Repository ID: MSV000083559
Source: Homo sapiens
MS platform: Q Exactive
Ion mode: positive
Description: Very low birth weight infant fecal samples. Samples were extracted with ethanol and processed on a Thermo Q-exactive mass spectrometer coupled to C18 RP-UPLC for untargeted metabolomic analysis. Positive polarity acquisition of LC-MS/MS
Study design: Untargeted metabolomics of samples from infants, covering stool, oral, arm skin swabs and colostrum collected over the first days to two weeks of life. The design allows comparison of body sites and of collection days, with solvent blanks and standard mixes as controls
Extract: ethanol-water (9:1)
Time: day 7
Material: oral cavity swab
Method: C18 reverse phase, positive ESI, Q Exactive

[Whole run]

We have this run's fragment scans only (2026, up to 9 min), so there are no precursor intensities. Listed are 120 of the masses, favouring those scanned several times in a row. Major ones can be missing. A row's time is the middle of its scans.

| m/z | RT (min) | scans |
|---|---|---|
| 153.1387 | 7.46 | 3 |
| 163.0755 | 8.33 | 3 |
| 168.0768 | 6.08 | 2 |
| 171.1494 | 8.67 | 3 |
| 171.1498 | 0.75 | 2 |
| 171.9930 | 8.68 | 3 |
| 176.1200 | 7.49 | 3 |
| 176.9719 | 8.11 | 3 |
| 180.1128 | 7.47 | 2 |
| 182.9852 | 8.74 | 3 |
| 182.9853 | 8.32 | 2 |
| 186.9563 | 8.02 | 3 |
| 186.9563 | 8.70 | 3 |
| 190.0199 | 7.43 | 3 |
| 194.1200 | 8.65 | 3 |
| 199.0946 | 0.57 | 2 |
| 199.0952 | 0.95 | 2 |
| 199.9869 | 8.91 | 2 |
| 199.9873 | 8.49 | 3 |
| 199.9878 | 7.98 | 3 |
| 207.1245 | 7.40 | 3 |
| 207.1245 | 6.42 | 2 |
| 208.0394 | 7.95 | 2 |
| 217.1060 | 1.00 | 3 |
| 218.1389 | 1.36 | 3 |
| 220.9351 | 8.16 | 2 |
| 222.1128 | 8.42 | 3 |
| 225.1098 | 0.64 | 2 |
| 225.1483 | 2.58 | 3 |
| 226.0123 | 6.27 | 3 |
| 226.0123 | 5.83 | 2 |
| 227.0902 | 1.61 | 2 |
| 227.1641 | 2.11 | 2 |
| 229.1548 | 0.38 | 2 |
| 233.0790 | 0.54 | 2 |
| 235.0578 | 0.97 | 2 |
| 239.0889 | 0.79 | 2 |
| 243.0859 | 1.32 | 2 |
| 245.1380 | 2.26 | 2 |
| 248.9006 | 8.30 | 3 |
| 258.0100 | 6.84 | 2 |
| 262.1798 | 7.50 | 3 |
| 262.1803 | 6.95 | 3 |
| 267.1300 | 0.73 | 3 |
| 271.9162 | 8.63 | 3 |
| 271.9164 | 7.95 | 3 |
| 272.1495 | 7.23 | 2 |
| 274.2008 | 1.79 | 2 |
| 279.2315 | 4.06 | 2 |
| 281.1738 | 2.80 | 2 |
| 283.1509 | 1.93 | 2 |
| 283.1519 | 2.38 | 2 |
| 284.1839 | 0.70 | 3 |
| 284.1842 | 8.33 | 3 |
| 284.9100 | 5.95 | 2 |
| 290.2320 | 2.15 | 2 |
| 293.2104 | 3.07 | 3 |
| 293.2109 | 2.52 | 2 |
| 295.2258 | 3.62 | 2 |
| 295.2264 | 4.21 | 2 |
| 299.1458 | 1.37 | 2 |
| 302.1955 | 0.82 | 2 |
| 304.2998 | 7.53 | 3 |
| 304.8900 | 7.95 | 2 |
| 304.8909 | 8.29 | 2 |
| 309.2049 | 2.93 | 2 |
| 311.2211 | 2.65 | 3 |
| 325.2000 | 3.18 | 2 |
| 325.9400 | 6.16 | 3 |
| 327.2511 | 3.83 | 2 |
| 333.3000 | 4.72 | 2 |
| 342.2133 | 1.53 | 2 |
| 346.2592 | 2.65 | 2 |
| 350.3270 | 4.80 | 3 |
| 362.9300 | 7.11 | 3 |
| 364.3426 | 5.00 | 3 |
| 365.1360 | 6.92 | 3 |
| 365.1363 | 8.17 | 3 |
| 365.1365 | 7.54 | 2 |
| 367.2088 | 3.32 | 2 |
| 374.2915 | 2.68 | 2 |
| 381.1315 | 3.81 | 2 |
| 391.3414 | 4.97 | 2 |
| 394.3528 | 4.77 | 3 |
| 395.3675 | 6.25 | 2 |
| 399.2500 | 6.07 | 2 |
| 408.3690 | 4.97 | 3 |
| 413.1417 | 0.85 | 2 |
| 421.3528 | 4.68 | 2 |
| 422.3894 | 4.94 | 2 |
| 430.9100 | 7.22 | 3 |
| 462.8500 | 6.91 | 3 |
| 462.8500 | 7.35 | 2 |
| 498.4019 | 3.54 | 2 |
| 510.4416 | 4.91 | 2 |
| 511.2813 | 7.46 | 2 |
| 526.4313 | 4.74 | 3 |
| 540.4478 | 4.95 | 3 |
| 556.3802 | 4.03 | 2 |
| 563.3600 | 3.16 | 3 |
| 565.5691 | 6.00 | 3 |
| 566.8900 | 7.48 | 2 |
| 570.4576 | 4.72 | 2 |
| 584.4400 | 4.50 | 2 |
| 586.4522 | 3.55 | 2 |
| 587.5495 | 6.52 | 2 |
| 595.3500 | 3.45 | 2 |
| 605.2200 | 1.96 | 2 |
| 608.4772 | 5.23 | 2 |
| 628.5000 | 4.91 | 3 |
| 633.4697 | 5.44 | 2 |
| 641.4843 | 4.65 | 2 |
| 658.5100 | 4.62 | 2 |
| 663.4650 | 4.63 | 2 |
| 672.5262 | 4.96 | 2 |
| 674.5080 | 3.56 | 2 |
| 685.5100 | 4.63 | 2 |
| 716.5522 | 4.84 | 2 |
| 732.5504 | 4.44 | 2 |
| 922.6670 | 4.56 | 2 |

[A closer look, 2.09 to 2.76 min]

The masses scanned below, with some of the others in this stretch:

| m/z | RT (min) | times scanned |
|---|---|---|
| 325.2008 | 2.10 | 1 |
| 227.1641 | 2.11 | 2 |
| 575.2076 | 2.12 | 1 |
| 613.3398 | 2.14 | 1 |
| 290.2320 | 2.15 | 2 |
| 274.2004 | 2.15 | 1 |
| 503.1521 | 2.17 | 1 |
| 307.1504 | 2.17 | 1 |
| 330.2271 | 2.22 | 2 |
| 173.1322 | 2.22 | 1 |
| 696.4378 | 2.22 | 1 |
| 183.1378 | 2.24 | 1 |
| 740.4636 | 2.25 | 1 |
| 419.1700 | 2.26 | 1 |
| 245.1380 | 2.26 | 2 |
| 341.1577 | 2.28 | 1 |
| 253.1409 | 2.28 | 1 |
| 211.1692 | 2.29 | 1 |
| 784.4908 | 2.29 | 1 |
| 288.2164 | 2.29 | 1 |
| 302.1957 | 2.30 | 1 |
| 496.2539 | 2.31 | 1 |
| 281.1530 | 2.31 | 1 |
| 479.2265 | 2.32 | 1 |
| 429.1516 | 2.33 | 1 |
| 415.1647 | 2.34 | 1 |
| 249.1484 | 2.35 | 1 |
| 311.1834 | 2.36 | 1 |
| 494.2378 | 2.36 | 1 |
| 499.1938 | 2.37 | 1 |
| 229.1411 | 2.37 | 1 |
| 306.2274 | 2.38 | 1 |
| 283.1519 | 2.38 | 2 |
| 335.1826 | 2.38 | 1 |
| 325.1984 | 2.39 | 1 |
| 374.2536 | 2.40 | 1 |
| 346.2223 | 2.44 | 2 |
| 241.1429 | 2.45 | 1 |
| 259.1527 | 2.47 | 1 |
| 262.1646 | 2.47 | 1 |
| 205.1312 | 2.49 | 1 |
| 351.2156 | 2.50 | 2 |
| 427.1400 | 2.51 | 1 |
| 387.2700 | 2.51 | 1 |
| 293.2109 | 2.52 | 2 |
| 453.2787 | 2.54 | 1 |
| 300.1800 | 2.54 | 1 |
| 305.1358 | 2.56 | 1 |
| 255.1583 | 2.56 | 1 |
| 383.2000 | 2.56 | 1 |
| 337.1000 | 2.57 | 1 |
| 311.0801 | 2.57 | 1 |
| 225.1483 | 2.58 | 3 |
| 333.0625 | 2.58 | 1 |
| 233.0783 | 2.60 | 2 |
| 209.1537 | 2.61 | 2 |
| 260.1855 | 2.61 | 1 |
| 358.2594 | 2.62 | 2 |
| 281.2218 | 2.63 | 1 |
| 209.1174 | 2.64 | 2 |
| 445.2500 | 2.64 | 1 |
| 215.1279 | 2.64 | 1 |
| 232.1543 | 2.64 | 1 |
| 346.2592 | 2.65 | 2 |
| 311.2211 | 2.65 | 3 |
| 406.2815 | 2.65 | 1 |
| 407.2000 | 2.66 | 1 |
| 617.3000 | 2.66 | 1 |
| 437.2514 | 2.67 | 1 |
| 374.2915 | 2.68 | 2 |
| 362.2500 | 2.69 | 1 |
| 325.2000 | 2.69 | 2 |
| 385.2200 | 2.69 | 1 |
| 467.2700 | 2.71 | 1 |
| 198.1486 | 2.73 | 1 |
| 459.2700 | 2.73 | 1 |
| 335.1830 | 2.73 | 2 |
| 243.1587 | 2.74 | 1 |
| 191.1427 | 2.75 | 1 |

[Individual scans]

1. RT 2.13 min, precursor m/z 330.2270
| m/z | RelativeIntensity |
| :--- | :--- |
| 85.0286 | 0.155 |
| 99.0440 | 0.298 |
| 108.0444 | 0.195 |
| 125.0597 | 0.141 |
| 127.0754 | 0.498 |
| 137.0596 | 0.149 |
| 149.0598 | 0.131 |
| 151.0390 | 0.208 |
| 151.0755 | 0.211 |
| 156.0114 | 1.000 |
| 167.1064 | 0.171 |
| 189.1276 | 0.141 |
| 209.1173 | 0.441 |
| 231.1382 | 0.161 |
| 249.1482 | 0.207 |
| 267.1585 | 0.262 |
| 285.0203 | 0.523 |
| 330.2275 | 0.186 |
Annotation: Best ion formula, uncertain: C17H32NO5+. This scan alone may not settle the call. Confidence 0.68.
Assigned peaks:
- m/z 85.0286 C4H5O2+
- m/z 99.0440 C5H7O2+
- m/z 108.0444 C6H6NO+
- m/z 125.0597 C7H9O2+
- m/z 127.0754 C7H11O2+
- m/z 137.0596 C8H9O2+
- m/z 149.0598 C9H9O2+
- m/z 151.0390 C8H7O3+
- m/z 151.0755 C9H11O2+
- m/z 167.1064 C10H15O2+
- m/z 231.1382 C15H19O2+
- m/z 249.1482 C15H21O3+
- m/z 267.1585 C15H23O4+
- m/z 330.2275 C17H32NO5+ (precursor)

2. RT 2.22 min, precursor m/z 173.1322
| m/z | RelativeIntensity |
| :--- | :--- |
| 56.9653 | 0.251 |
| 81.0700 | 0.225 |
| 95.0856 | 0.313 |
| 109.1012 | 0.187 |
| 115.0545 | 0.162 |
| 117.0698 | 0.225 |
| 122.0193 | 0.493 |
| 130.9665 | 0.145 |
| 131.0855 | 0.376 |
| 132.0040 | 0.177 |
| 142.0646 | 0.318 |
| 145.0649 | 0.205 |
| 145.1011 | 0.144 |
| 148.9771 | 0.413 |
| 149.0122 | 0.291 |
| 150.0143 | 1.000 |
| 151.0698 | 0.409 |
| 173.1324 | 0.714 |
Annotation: Composition C13H17+; not identified further. This scan alone may not settle the call. Some main peaks are unassigned, so the spectrum may be mixed.

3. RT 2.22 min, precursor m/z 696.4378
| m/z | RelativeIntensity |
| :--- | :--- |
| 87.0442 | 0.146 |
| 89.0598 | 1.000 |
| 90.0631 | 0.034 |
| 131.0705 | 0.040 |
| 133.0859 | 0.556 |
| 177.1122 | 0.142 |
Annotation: [M+NH4]+ of C30H62O16, probably HO-PEG15-OH, OCCOCCOCCOCCOCCOCCOCCOCCOCCOCCOCCOCCOCCOCCOCCO. Confidence 0.89. Class: Organooxygen compounds.
Chance of each structure for C30H62O16 [M+NH4]+:
- HO-PEG15-OH, OCCOCCOCCOCCOCCOCCOCCOCCOCCOCCOCCOCCOCCOCCOCCO, p=0.89
- none of these, p=0.11
Assigned peaks:
- m/z 87.0442 C4H7O2+
- m/z 89.0598 C4H9O2+ (*CCOCCO)
- m/z 131.0705 C6H11O3+
- m/z 133.0859 C6H13O3+ (*CCOCCOCCO)
- m/z 177.1122 C8H17O4+ (*CCOCCOCCOCCO)

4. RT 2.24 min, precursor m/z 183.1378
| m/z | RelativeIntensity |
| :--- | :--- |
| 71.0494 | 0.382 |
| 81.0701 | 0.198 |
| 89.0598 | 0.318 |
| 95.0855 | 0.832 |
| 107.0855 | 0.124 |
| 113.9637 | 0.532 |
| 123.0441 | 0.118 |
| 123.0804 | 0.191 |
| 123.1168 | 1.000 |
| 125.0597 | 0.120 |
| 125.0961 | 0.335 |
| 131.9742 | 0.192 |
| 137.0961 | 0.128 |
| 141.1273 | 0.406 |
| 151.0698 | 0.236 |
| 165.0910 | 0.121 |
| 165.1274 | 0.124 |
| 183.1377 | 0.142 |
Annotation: Likely formula C11H18O2 ([M+H]+, ion C11H19O2+). Confidence 0.86.
Assigned peaks:
- m/z 71.0494 C4H7O+
- m/z 81.0701 C6H9+
- m/z 95.0855 C7H11+ loss of C4H8O2
- m/z 107.0855 C8H11+ loss of C3H8O2
- m/z 123.0804 C8H11O+ loss of C3H8O
- m/z 123.1168 C9H15+ loss of C2H4O2
- m/z 125.0597 C7H9O2+ loss of C4H10
- m/z 125.0961 C8H13O+ loss of C3H6O
- m/z 137.0961 C9H13O+ loss of C2H6O
- m/z 141.1273 C9H17O+ loss of C2H2O
- m/z 165.1274 C11H17O+ loss of H2O
- m/z 183.1377 C11H19O2+ (precursor)

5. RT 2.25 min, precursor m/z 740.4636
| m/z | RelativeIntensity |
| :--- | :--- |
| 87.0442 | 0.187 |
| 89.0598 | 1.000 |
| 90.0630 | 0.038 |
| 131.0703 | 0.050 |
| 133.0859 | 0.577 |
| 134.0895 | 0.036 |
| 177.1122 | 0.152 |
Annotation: [M+NH4]+ of C32H66O17, probably HO-PEG16-OH, OCCOCCOCCOCCOCCOCCOCCOCCOCCOCCOCCOCCOCCOCCOCCOCCO. Confidence 0.84. Class: Organooxygen compounds.
Chance of each structure for C32H66O17 [M+NH4]+:
- HO-PEG16-OH, OCCOCCOCCOCCOCCOCCOCCOCCOCCOCCOCCOCCOCCOCCOCCOCCO, p=0.84
- none of these, p=0.16
Assigned peaks:
- m/z 87.0442 C4H7O2+
- m/z 89.0598 C4H9O2+ (*CCOCCO)
- m/z 131.0703 C6H11O3+
- m/z 133.0859 C6H13O3+ (*CCOCCOCCO)
- m/z 177.1122 C8H17O4+ (*CCOCCOCCOCCO)

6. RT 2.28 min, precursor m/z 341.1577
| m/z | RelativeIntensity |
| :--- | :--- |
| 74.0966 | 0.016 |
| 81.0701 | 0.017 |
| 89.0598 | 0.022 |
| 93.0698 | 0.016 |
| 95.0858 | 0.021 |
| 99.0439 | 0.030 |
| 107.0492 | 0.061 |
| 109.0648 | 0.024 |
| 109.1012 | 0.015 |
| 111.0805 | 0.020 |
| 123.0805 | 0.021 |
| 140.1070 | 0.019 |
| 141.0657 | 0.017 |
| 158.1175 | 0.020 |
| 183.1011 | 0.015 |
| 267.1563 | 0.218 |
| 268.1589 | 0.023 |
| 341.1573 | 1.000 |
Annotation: Best ion formula, uncertain: C15H26NaO7+. Another ion of the same compound would help confirm this. Confidence 0.81.
Assigned peaks:
- m/z 81.0701 C6H9+
- m/z 89.0598 C4H9O2+
- m/z 93.0698 C7H9+
- m/z 95.0858 C7H11+
- m/z 99.0439 C5H7O2+
- m/z 107.0492 C7H7O+
- m/z 109.0648 C7H9O+
- m/z 109.1012 C8H13+
- m/z 111.0805 C7H11O+
- m/z 123.0805 C8H11O+
- m/z 183.1011 C10H15O3+
- m/z 267.1563 C13H24NaO4+ loss of C2H2O3
- m/z 341.1573 C15H26NaO7+ (precursor)

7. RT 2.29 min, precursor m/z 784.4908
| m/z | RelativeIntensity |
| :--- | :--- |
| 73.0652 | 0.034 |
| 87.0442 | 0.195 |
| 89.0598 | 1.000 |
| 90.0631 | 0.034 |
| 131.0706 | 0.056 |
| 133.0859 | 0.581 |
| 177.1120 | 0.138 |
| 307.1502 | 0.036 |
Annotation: [M+NH4]+ of C34H70O18, probably HO-PEG17-OH, OCCOCCOCCOCCOCCOCCOCCOCCOCCOCCOCCOCCOCCOCCOCCOCCOCCO. Confidence 0.87.
Chance of each structure for C34H70O18 [M+NH4]+:
- HO-PEG17-OH, OCCOCCOCCOCCOCCOCCOCCOCCOCCOCCOCCOCCOCCOCCOCCOCCOCCO, p=0.87
- none of these, p=0.13
Assigned peaks:
- m/z 87.0442 C4H7O2+
- m/z 89.0598 C4H9O2+ (*CCOCCO)
- m/z 131.0706 C6H11O3+
- m/z 133.0859 C6H13O3+ (*CCOCCOCCO)
- m/z 177.1120 C8H17O4+ (*CCOCCOCCOCCO)

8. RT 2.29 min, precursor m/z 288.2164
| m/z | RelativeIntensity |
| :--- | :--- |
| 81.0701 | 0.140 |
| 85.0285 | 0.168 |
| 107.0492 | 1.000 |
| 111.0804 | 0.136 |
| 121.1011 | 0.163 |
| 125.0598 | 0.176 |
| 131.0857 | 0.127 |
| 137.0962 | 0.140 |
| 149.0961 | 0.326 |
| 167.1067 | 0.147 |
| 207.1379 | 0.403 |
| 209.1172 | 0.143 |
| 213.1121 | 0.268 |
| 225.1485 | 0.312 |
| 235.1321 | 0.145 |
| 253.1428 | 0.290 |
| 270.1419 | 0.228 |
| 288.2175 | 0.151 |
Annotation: Best ion formula, uncertain: C15H30NO4+. This scan alone may not settle the call. Confidence 0.88.
Assigned peaks:
- m/z 81.0701 C6H9+
- m/z 85.0285 C4H5O2+
- m/z 107.0492 C7H7O+
- m/z 111.0804 C7H11O+
- m/z 121.1011 C9H13+
- m/z 125.0598 C7H9O2+
- m/z 131.0857 C10H11+
- m/z 137.0962 C9H13O+
- m/z 149.0961 C10H13O+
- m/z 207.1379 C13H19O2+
- m/z 225.1485 C13H21O3+
- m/z 288.2175 C15H30NO4+ (precursor)

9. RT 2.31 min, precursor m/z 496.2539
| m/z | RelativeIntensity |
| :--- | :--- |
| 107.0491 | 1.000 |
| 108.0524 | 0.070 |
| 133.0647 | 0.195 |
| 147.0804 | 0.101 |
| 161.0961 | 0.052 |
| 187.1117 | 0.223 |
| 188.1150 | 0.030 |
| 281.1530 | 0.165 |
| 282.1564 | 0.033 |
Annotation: Tentatively OCC1OC(OC(CCc2ccc(O)cc2)CC(O)CCc2ccc(O)cc2)C(O)C(O)C1O or a related isomer (C25H34O9, [M+NH4]+). Confidence 0.52.
Assigned peaks:
- m/z 107.0491 C7H7O+
- m/z 133.0647 C9H9O+
- m/z 147.0804 C10H11O+
- m/z 161.0961 C11H13O+
- m/z 187.1117 C13H15O+

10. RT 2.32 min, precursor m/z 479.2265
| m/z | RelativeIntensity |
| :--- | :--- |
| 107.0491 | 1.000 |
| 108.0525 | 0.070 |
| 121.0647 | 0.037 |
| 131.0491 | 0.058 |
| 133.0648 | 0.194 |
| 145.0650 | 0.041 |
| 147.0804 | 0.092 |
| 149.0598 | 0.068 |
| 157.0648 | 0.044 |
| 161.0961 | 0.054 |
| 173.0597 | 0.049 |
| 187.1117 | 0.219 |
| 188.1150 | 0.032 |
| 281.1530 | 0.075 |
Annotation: Elutes with scan 9, and together they fit one molecule, C25H34O9, as [M+NH4]+ there and [M+H]+ here. Tentatively OCC1OC(OC(CCc2ccc(O)cc2)CC(O)CCc2ccc(O)cc2)C(O)C(O)C1O or a related isomer (C25H34O9, [M+H]+). Confidence 0.60.
Assigned peaks:
- m/z 107.0491 C7H7O+
- m/z 131.0491 C9H7O+
- m/z 133.0648 C9H9O+
- m/z 145.0650 C10H9O+
- m/z 147.0804 C10H11O+
- m/z 149.0598 C9H9O2+
- m/z 157.0648 C11H9O+
- m/z 161.0961 C11H13O+
- m/z 173.0597 C11H9O2+
- m/z 187.1117 C13H15O+
- m/z 281.1530 C19H21O2+

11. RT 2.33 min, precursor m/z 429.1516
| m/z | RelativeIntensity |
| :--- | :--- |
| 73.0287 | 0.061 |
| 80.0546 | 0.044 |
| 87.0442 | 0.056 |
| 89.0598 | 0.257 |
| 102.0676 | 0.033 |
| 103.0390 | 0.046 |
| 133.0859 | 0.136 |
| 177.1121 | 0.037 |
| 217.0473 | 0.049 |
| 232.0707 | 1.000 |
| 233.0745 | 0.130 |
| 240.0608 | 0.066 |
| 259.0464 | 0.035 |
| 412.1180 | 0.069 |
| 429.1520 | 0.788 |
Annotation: Likely formula C21H26O8 ([M+Na]+, ion C21H26NaO8+). Confidence 0.85.
Chance of each structure for C21H26O8 [M+Na]+:
- COc1cc(C(O)C(CO)Oc2c(OC)cc(C=CCO)cc2OC)ccc1O, p=0.47
- none of these, p=0.53
Assigned peaks:
- m/z 73.0287 C3H5O2+
- m/z 87.0442 C4H7O2+
- m/z 89.0598 C4H9O2+
- m/z 103.0390 C4H7O3+
- m/z 133.0859 C6H13O3+
- m/z 217.0473 C10H10NaO4+
- m/z 232.0707 C11H13NaO4+•
- m/z 429.1520 C21H26NaO8+ (precursor)

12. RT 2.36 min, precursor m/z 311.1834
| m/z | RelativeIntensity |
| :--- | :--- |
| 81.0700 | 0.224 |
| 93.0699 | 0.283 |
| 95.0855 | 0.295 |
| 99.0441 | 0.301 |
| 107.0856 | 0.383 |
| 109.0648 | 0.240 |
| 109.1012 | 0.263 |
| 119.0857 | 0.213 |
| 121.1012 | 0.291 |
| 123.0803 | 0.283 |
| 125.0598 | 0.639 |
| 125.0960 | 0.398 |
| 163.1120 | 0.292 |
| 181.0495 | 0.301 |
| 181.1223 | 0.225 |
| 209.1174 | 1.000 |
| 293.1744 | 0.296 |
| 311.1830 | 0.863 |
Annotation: Mass differences fit H2O to 293.1744. Fragments with one fitting formula: 121.1012 C9H13+, 119.0857 C9H11+, 109.1012 C8H13+, 107.0856 C8H11+, 95.0855 C7H11+, 93.0699 C7H9+, 81.0700 C6H9+. No formula scored well. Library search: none.

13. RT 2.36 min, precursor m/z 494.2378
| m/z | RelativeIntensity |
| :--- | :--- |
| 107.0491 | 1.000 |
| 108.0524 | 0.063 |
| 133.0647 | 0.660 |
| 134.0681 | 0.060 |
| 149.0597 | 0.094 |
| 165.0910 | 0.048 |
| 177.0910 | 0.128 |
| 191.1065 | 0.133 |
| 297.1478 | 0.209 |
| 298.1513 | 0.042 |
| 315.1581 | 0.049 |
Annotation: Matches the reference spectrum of 1,7-bis(4-hydroxyphenyl)-5-[(2R,3R,4S,5S,6R)-3,4,5-trihydroxy-6-(hydroxymethyl)oxan-2-yl]oxyheptan-3-one. Formula C25H32O9, ion [M+NH4]+, structure C1(O)C(OC(CCc2ccc(O)cc2)CC(=O)CCc2ccc(O)cc2)OC(CO)C(O)C1O. Stereochemistry is not determined.
Assigned peaks:
- m/z 107.0491 C7H7O+
- m/z 133.0647 C9H9O+
- m/z 149.0597 C9H9O2+
- m/z 165.0910 C10H13O2+
- m/z 177.0910 C11H13O2+
- m/z 191.1065 C12H15O2+
- m/z 297.1478 C19H21O3+
- m/z 315.1581 C19H23O4+

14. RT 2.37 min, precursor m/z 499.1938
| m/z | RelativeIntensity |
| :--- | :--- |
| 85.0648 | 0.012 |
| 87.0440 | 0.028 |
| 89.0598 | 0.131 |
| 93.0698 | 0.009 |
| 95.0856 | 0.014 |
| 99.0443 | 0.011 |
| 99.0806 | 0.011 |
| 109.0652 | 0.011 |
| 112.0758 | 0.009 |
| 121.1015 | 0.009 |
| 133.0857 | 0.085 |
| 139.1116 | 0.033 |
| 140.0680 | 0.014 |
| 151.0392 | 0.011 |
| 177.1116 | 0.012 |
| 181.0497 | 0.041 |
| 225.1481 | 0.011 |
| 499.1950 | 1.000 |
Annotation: Comes out with scan 13, and together they fit one molecule, C25H32O9, as [M+NH4]+ there and [M+Na]+ here. That would make the ion C25H32NaO9+.
Assigned peaks:
- m/z 85.0648 C5H9O+
- m/z 87.0440 C4H7O2+
- m/z 89.0598 C4H9O2+
- m/z 93.0698 C7H9+
- m/z 95.0856 C7H11+
- m/z 99.0443 C5H7O2+
- m/z 99.0806 C6H11O+
- m/z 109.0652 C7H9O+
- m/z 121.1015 C9H13+
- m/z 133.0857 C6H13O3+
- m/z 139.1116 C9H15O+
- m/z 151.0392 C8H7O3+
- m/z 177.1116 C8H17O4+
- m/z 181.0497 C9H9O4+
- m/z 225.1481 C13H21O3+
- m/z 499.1950 C25H32NaO9+ (precursor)

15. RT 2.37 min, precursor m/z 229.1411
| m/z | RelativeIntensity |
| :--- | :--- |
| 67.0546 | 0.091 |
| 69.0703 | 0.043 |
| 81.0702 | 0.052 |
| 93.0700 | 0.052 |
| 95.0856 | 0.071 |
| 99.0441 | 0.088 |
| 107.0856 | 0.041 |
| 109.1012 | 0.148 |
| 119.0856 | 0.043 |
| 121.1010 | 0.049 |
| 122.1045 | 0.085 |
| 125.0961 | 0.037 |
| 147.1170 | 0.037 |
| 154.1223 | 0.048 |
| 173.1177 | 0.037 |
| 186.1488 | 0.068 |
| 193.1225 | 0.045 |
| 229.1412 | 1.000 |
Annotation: [M+Na]+ of C10H22O4, probably Triethylene glycol monobutyl ether, CCCCOCCOCCOCCO. Another ion of the same compound would help confirm this. Confidence 0.71.
Assigned peaks:
- m/z 67.0546 C5H7+
- m/z 69.0703 C5H9+
- m/z 81.0702 C6H9+
- m/z 93.0700 C7H9+
- m/z 95.0856 C7H11+
- m/z 99.0441 C5H7O2+
- m/z 107.0856 C8H11+
- m/z 109.1012 C8H13+
- m/z 119.0856 C9H11+
- m/z 121.1010 C9H13+
- m/z 125.0961 C8H13O+
- m/z 173.1177 C9H17O3+
- m/z 229.1412 C10H22NaO4+ (precursor)

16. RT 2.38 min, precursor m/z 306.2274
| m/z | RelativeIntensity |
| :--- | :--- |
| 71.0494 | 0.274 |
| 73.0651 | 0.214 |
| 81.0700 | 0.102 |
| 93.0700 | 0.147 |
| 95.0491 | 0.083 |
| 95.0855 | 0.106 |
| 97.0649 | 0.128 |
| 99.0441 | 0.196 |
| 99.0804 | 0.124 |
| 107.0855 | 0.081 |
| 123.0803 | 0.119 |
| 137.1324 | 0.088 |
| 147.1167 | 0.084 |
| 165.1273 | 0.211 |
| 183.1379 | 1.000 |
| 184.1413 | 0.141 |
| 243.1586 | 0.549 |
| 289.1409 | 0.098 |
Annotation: Best ion formula, uncertain: C15H32NO5+. Another ion of the same compound would help confirm this. Confidence 0.53.
Assigned peaks:
- m/z 71.0494 C4H7O+
- m/z 73.0651 C4H9O+
- m/z 81.0700 C6H9+
- m/z 93.0700 C7H9+
- m/z 95.0491 C6H7O+
- m/z 95.0855 C7H11+
- m/z 97.0649 C6H9O+
- m/z 99.0441 C5H7O2+
- m/z 99.0804 C6H11O+
- m/z 107.0855 C8H11+
- m/z 123.0803 C8H11O+
- m/z 137.1324 C10H17+
- m/z 147.1167 C11H15+
- m/z 165.1273 C11H17O+
- m/z 243.1586 C13H23O4+

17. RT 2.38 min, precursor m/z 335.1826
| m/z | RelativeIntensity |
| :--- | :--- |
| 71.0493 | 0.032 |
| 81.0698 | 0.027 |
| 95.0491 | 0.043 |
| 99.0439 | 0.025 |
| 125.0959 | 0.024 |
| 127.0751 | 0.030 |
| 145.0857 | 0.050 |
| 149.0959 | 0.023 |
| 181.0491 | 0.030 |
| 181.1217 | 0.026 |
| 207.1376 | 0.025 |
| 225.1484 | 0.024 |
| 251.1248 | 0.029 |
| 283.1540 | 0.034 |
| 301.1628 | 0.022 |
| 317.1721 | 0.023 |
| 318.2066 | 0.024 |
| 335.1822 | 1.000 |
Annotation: Likely formula C17H28O5 ([M+Na]+, ion C17H28NaO5+). This scan alone may not settle the call. Confidence 0.86.
Assigned peaks:
- m/z 71.0493 C4H7O+
- m/z 81.0698 C6H9+
- m/z 95.0491 C6H7O+
- m/z 99.0439 C5H7O2+
- m/z 125.0959 C8H13O+
- m/z 127.0751 C7H11O2+
- m/z 145.0857 C7H13O3+
- m/z 149.0959 C10H13O+
- m/z 181.0491 C9H9O4+
- m/z 181.1217 C11H17O2+
- m/z 207.1376 C13H19O2+
- m/z 225.1484 C13H21O3+
- m/z 251.1248 C12H20NaO4+ loss of C5H8O
- m/z 283.1540 C15H23O5+ loss of C2H5Na
- m/z 317.1721 C17H26NaO4+ loss of H2O
- m/z 335.1822 C17H28NaO5+ (precursor)

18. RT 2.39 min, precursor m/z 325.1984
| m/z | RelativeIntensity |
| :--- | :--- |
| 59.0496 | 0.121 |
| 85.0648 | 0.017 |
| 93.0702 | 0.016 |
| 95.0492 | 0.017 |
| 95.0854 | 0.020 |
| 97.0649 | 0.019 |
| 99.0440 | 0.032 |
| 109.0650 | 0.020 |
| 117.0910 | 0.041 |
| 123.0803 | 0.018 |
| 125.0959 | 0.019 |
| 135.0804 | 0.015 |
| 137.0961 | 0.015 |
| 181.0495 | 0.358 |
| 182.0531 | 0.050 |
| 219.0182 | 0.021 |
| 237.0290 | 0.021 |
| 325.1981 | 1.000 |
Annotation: Fragments with one fitting formula: 95.0854 C7H11+, 59.0496 C3H7O+. No formula scored well. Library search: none.

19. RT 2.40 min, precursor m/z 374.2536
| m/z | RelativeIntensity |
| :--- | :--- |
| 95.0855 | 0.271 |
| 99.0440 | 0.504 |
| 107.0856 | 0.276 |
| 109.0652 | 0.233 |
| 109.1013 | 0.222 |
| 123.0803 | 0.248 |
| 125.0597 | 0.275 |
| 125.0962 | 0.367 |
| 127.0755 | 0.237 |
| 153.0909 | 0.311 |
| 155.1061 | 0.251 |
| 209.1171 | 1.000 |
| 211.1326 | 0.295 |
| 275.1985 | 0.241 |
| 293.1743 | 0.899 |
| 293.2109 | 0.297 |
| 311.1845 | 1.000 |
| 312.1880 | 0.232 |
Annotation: Likely formula C19H32O6 ([M+NH4]+, ion C19H36NO6+). Confidence 0.85.
Assigned peaks:
- m/z 95.0855 C7H11+
- m/z 99.0440 C5H7O2+
- m/z 107.0856 C8H11+
- m/z 109.0652 C7H9O+
- m/z 109.1013 C8H13+
- m/z 123.0803 C8H11O+
- m/z 125.0597 C7H9O2+
- m/z 125.0962 C8H13O+
- m/z 127.0755 C7H11O2+
- m/z 153.0909 C9H13O2+
- m/z 155.1061 C9H15O2+
- m/z 211.1326 C12H19O3+
- m/z 293.1743 C17H25O4+
- m/z 293.2109 C18H29O3+
- m/z 311.1845 C17H27O5+

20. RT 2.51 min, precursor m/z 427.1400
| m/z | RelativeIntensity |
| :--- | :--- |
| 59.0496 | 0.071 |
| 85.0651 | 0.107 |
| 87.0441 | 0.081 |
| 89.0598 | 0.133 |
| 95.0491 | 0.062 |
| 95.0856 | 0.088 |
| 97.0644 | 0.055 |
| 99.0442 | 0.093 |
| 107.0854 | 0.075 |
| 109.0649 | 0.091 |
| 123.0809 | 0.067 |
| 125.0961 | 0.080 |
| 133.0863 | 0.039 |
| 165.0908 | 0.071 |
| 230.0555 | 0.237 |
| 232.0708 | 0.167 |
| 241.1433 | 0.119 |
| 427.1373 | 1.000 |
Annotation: Fragments with one fitting formula: 133.0863 C6H13O3+, 123.0809 C8H11O+, 107.0854 C8H11+, 95.0856 C7H11+, 89.0598 C4H9O2+, 87.0441 C4H7O2+, 59.0496 C3H7O+. No formula scored well. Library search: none.

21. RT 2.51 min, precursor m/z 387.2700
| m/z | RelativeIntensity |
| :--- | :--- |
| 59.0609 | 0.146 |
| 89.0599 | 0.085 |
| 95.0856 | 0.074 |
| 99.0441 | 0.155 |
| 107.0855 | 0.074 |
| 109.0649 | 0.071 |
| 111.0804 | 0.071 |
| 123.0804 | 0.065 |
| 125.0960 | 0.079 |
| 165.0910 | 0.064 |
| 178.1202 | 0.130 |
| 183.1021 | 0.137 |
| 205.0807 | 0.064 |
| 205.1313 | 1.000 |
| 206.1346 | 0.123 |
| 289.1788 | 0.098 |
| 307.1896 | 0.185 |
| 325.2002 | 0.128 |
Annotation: Best ion formula, uncertain: C20H36N4NaO2+. This scan alone may not settle the call. Confidence 0.73.
Assigned peaks:
- m/z 59.0609 C2H7N2+
- m/z 95.0856 C7H11+
- m/z 99.0441 C5H7O2+
- m/z 107.0855 C8H11+
- m/z 109.0649 C7H9O+
- m/z 111.0804 C7H11O+
- m/z 123.0804 C8H11O+
- m/z 125.0960 C8H13O+
- m/z 165.0910 C10H13O2+
- m/z 178.1202 C9H17NNaO+
- m/z 183.1021 C11H14NNa+•
- m/z 205.1313 C10H18N2NaO+

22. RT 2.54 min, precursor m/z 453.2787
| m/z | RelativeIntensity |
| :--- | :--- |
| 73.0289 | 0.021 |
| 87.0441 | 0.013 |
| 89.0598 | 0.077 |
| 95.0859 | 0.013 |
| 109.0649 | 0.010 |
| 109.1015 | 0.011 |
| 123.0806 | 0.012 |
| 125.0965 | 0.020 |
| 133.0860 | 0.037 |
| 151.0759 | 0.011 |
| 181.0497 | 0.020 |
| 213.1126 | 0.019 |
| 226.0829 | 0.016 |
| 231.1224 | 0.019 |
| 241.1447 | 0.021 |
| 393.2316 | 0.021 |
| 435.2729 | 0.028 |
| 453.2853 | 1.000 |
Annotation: Fragments with one fitting formula: 125.0965 C8H13O+, 109.1015 C8H13+, 95.0859 C7H11+, 89.0598 C4H9O2+, 87.0441 C4H7O2+, 73.0289 C3H5O2+. No formula scored well. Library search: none.

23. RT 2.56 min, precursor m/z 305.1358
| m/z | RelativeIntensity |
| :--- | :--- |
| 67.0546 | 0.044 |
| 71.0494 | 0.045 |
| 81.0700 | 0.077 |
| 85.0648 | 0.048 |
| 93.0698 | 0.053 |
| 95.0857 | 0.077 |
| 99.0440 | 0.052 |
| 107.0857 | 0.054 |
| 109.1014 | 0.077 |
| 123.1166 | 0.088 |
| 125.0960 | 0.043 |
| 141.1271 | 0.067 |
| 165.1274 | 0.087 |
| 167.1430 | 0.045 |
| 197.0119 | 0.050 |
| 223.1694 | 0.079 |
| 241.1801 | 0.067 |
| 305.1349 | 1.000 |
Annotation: Best ion formula, uncertain: C15H22NaO5+. Confidence 0.78.
Assigned peaks:
- m/z 67.0546 C5H7+
- m/z 71.0494 C4H7O+
- m/z 81.0700 C6H9+
- m/z 85.0648 C5H9O+
- m/z 93.0698 C7H9+
- m/z 95.0857 C7H11+
- m/z 99.0440 C5H7O2+
- m/z 107.0857 C8H11+
- m/z 109.1014 C8H13+
- m/z 123.1166 C9H15+
- m/z 125.0960 C8H13O+
- m/z 141.1271 C9H17O+
- m/z 165.1274 C11H17O+
- m/z 167.1430 C11H19O+
- m/z 305.1349 C15H22NaO5+ (precursor)

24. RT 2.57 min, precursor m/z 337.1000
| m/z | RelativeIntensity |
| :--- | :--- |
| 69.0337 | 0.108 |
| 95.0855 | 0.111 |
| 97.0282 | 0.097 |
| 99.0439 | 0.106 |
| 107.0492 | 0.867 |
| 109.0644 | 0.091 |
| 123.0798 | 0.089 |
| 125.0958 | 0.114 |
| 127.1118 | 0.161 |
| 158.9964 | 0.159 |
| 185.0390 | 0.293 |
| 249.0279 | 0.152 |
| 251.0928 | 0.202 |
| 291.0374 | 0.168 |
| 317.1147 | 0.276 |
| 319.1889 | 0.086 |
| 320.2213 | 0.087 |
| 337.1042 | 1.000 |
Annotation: Fragments with one fitting formula: 95.0855 C7H11+. No formula scored well. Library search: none.

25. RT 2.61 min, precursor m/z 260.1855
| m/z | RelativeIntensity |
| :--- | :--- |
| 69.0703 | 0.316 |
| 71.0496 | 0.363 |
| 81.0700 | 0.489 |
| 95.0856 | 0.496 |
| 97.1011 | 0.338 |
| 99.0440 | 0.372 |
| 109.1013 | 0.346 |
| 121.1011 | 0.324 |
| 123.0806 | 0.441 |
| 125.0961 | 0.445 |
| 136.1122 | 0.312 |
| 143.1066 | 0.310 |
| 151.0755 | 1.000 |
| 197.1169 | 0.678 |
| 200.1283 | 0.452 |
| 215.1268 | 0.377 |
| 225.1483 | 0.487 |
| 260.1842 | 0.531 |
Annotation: Composition C13H26NO4+; not identified further. Confidence 1.00.
Assigned peaks:
- m/z 69.0703 C5H9+
- m/z 71.0496 C4H7O+
- m/z 81.0700 C6H9+
- m/z 95.0856 C7H11+
- m/z 97.1011 C7H13+
- m/z 99.0440 C5H7O2+
- m/z 109.1013 C8H13+
- m/z 121.1011 C9H13+
- m/z 123.0806 C8H11O+
- m/z 125.0961 C8H13O+
- m/z 143.1066 C8H15O2+
- m/z 197.1169 C11H17O3+
- m/z 200.1283 C10H18NO3+ loss of C3H8O
- m/z 215.1268 C11H19O4+ loss of C2H7N
- m/z 225.1483 C13H21O3+ loss of H2O + NH3
- m/z 260.1842 C13H26NO4+ (precursor)

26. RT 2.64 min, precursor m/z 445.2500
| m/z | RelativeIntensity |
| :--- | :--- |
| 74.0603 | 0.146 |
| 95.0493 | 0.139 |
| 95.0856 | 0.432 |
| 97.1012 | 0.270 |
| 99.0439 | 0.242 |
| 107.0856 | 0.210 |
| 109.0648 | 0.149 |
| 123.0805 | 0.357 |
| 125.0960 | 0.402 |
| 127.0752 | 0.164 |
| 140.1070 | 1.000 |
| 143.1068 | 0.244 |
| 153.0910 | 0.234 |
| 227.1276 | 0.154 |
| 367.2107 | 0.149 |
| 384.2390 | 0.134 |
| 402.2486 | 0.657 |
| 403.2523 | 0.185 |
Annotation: Fragments with one fitting formula: 107.0856 C8H11+, 97.1012 C7H13+, 95.0856 C7H11+, 74.0603 C3H8NO+. Ranked ion formulas (unconfirmed): C25H37N2O3S+ 0.36. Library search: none.

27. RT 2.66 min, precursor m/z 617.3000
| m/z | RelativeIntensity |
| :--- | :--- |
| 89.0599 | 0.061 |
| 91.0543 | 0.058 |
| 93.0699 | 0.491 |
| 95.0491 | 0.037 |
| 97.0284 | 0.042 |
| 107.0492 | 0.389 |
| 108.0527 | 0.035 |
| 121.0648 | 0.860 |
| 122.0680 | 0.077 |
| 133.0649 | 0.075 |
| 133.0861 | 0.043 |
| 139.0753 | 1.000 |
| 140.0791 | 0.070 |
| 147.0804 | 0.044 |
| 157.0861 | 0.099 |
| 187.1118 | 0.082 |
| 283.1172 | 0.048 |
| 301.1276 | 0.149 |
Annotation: Best ion formula, uncertain: C33H45O11+. Confidence 0.79.
Assigned peaks:
- m/z 89.0599 C4H9O2+
- m/z 91.0543 C7H7+
- m/z 93.0699 C7H9+
- m/z 97.0284 C5H5O2+
- m/z 107.0492 C7H7O+
- m/z 121.0648 C8H9O+
- m/z 133.0649 C9H9O+
- m/z 133.0861 C6H13O3+
- m/z 139.0753 C8H11O2+
- m/z 147.0804 C10H11O+
- m/z 157.0861 C8H13O3+
- m/z 187.1118 C13H15O+
- m/z 283.1172 C14H19O6+
- m/z 301.1276 C14H21O7+

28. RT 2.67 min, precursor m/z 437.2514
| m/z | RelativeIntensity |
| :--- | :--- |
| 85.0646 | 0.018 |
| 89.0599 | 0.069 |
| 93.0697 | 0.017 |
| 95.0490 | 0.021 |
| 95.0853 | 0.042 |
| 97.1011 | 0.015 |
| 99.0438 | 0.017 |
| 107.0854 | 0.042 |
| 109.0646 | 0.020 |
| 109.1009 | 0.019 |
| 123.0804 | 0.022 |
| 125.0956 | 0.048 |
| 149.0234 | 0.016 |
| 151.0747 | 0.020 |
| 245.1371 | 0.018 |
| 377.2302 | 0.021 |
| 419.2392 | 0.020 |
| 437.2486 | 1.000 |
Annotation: Mass differences fit C2H4O2 to 377.2302. Ranked ion formulas (unconfirmed): C24H37O7+ 0.75; C22H38NaO7+ 0.13. If right, neutral C24H36O7, [M+H]+. Assuming C24H37O7+: peaks explained: 377.2302 C22H33O5+, 245.1371 C12H21O5+, 151.0747 C9H11O2+, 149.0234 C8H5O3+, 125.0956 C8H13O+, 123.0804 C8H11O+, 109.1009 C8H13+, 109.0646 C7H9O+, 107.0854 C8H11+, 99.0438 C5H7O2+, 97.1011 C7H13+, 95.0853 C7H11+, 95.0490 C6H7O+, 93.0697 C7H9+, 85.0646 C5H9O+. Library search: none.

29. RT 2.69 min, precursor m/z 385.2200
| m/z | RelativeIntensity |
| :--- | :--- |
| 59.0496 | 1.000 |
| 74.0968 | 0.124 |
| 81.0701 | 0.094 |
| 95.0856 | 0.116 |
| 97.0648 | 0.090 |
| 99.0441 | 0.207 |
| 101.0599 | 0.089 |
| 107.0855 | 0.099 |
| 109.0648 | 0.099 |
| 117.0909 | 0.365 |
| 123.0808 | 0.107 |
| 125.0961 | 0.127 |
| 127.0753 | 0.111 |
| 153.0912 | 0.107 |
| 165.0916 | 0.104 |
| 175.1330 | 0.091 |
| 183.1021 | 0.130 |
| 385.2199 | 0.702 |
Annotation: Best ion formula, uncertain: C18H34NaO7+. Another ion of the same compound would help confirm this. Confidence 0.77.
Assigned peaks:
- m/z 59.0496 C3H7O+
- m/z 81.0701 C6H9+
- m/z 95.0856 C7H11+
- m/z 97.0648 C6H9O+
- m/z 99.0441 C5H7O2+
- m/z 101.0599 C5H9O2+
- m/z 107.0855 C8H11+
- m/z 109.0648 C7H9O+
- m/z 117.0909 C6H13O2+
- m/z 123.0808 C8H11O+
- m/z 125.0961 C8H13O+
- m/z 127.0753 C7H11O2+
- m/z 153.0912 C9H13O2+
- m/z 165.0916 C10H13O2+
- m/z 175.1330 C9H19O3+
- m/z 183.1021 C10H15O3+
- m/z 385.2199 C18H34NaO7+ (precursor)

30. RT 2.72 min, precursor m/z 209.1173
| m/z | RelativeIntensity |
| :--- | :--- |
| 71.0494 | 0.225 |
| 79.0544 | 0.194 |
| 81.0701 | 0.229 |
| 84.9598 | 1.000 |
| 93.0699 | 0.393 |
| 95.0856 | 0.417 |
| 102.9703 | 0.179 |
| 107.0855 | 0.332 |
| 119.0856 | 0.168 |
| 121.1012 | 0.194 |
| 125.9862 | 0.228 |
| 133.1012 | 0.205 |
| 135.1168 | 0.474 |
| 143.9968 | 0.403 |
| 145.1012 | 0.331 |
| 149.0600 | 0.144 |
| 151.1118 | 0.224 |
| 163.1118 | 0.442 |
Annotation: Composition C12H17O3+; not identified further. Confidence 1.00.
Assigned peaks:
- m/z 71.0494 C4H7O+
- m/z 79.0544 C6H7+
- m/z 81.0701 C6H9+
- m/z 93.0699 C7H9+
- m/z 95.0856 C7H11+
- m/z 107.0855 C8H11+
- m/z 119.0856 C9H11+ loss of C3H6O3
- m/z 121.1012 C9H13+ loss of C3H4O3
- m/z 133.1012 C10H13+ loss of C2H4O3
- m/z 135.1168 C10H15+ loss of C2H2O3
- m/z 145.1012 C11H13+ loss of CH2O2 + H2O
- m/z 149.0600 C9H9O2+ loss of C3H8O
- m/z 151.1118 C10H15O+ loss of C2H2O2
- m/z 163.1118 C11H15O+ loss of CH2O2

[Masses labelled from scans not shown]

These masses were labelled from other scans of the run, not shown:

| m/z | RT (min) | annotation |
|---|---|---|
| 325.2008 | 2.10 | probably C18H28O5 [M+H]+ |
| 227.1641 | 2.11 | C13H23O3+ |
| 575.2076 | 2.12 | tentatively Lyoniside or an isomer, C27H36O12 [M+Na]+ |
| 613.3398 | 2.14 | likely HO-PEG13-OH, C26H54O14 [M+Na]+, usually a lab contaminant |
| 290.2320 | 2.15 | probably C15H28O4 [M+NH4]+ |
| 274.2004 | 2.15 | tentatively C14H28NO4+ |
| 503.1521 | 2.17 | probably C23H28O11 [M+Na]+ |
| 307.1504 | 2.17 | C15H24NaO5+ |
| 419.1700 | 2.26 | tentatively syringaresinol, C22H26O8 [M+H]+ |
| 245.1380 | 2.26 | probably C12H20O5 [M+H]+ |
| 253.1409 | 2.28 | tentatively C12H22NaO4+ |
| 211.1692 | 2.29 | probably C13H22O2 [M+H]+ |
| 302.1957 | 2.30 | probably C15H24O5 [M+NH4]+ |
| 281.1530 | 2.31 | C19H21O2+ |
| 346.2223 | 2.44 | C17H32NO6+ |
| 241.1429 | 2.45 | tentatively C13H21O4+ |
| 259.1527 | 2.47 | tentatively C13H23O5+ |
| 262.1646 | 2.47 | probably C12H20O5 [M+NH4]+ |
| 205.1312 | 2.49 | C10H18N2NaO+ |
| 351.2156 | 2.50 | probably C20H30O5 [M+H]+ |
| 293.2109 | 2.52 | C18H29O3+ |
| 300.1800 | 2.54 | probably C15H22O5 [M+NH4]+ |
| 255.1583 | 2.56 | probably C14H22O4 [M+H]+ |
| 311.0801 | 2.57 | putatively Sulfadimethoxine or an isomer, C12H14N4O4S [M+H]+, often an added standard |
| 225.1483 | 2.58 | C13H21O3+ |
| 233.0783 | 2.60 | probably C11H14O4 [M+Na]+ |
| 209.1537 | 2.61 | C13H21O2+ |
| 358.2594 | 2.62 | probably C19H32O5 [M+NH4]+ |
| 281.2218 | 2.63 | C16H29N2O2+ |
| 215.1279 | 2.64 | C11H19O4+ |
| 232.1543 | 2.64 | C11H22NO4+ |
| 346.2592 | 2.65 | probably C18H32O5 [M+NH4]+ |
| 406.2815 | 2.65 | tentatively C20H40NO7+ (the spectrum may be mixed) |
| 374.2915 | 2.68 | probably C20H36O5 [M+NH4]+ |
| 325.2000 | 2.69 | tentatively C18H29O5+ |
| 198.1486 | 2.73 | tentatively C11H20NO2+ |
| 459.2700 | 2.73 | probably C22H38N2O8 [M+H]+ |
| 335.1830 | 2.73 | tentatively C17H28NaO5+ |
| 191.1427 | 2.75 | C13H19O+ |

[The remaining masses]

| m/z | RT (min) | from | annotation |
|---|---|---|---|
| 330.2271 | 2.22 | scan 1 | tentatively C17H32NO5+ |
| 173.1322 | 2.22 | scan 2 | probably C13H17+ (the spectrum may be mixed) |
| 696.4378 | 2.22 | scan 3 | likely HO-PEG15-OH, C30H62O16 [M+NH4]+, usually a lab contaminant |
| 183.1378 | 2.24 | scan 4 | probably C11H18O2 [M+H]+ |
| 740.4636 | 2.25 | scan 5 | likely HO-PEG16-OH, C32H66O17 [M+NH4]+, usually a lab contaminant |
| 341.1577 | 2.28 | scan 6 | tentatively C15H26NaO7+ |
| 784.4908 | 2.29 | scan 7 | likely HO-PEG17-OH, C34H70O18 [M+NH4]+, usually a lab contaminant |
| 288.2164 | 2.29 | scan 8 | tentatively C15H30NO4+ |
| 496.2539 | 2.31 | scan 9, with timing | probably [M+NH4]+ of the molecule that gives 479.2265 (C25H34O9) |
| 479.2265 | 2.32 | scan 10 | tentatively OCC1OC(OC(CCc2ccc(O)cc2)CC(O)CCc2ccc(O)cc2)C(O)C(O)C1O or an isomer, C25H34O9 [M+H]+ |
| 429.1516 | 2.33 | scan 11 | probably C21H26O8 [M+Na]+ |
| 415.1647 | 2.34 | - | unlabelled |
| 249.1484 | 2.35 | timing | probably [M+H-2H2O]+ of the molecule that gives 302.1957 (C15H24O5) |
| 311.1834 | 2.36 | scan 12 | unlabelled |
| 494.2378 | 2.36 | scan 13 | putatively 1,7-bis(4-hydroxyphenyl)-5-[(2R,3R,4S,5S,6R)-3,4,5-trihydroxy-6-(hydroxymethyl)oxan-2-yl]oxyheptan-3-one or an isomer, C25H32O9 [M+NH4]+ |
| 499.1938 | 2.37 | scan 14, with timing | probably [M+Na]+ of the molecule that gives 494.2378 (C25H32O9) |
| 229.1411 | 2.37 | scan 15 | likely Triethylene glycol monobutyl ether, C10H22O4 [M+Na]+, usually a lab contaminant |
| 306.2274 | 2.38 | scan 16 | tentatively C15H32NO5+ |
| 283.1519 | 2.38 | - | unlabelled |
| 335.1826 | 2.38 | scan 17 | probably C17H28O5 [M+Na]+ |
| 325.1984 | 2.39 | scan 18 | unlabelled |
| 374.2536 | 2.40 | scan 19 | probably C19H32O6 [M+NH4]+ |
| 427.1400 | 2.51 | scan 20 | unlabelled |
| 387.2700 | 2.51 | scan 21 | tentatively C20H36N4NaO2+ |
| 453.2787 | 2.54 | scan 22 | unlabelled |
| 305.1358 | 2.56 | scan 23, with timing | probably [M+Na]+ of the molecule that gives 300.1800 (C15H22O5) |
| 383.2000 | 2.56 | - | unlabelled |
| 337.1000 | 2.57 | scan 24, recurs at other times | unlabelled (perhaps background, or a peak's tail) |
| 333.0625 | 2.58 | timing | probably [M+Na]+ of the molecule that gives 311.0801 (putatively Sulfadimethoxine or an isomer), often an added standard |
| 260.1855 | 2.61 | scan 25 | C13H26NO4+ |
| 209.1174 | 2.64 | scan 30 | C12H17O3+ |
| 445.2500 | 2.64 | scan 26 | unlabelled |
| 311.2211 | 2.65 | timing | probably [M+H-H2O]+ of the molecule that gives 346.2592 (C18H32O5) |
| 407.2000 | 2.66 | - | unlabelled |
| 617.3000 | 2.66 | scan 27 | tentatively C33H45O11+ |
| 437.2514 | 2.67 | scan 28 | unlabelled |
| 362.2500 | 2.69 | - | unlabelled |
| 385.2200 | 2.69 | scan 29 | tentatively C18H34NaO7+ |
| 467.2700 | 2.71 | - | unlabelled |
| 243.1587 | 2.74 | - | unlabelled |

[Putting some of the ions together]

- At 2.30 min, 2 masses probably come from one molecule, C15H24O5: 302.1957 [M+NH4]+ and 249.1484 [M+H-2H2O]+.
- At 2.32 min, 2 masses probably come from one molecule, tentatively OCC1OC(OC(CCc2ccc(O)cc2)CC(O)CCc2ccc(O)cc2)C(O)C(O)C1O or an isomer (C25H34O9): 479.2265 [M+H]+ and 496.2539 [M+NH4]+.
- At 2.36 min, 2 masses probably come from one molecule, putatively 1,7-bis(4-hydroxyphenyl)-5-[(2R,3R,4S,5S,6R)-3,4,5-trihydroxy-6-(hydroxymethyl)oxan-2-yl]oxyheptan-3-one or an isomer (C25H32O9): 494.2378 [M+NH4]+ and 499.1938 [M+Na]+.
- At 2.54 min, 2 masses probably come from one molecule, C15H22O5: 300.1800 [M+NH4]+ and 305.1358 [M+Na]+.
- At 2.57 min, 2 masses probably come from one molecule, putatively Sulfadimethoxine or an isomer (C12H14N4O4S), often an added standard: 311.0801 [M+H]+ and 333.0625 [M+Na]+.
- At 2.65 min, 2 masses probably come from one molecule, C18H32O5: 346.2592 [M+NH4]+ and 311.2211 [M+H-H2O]+.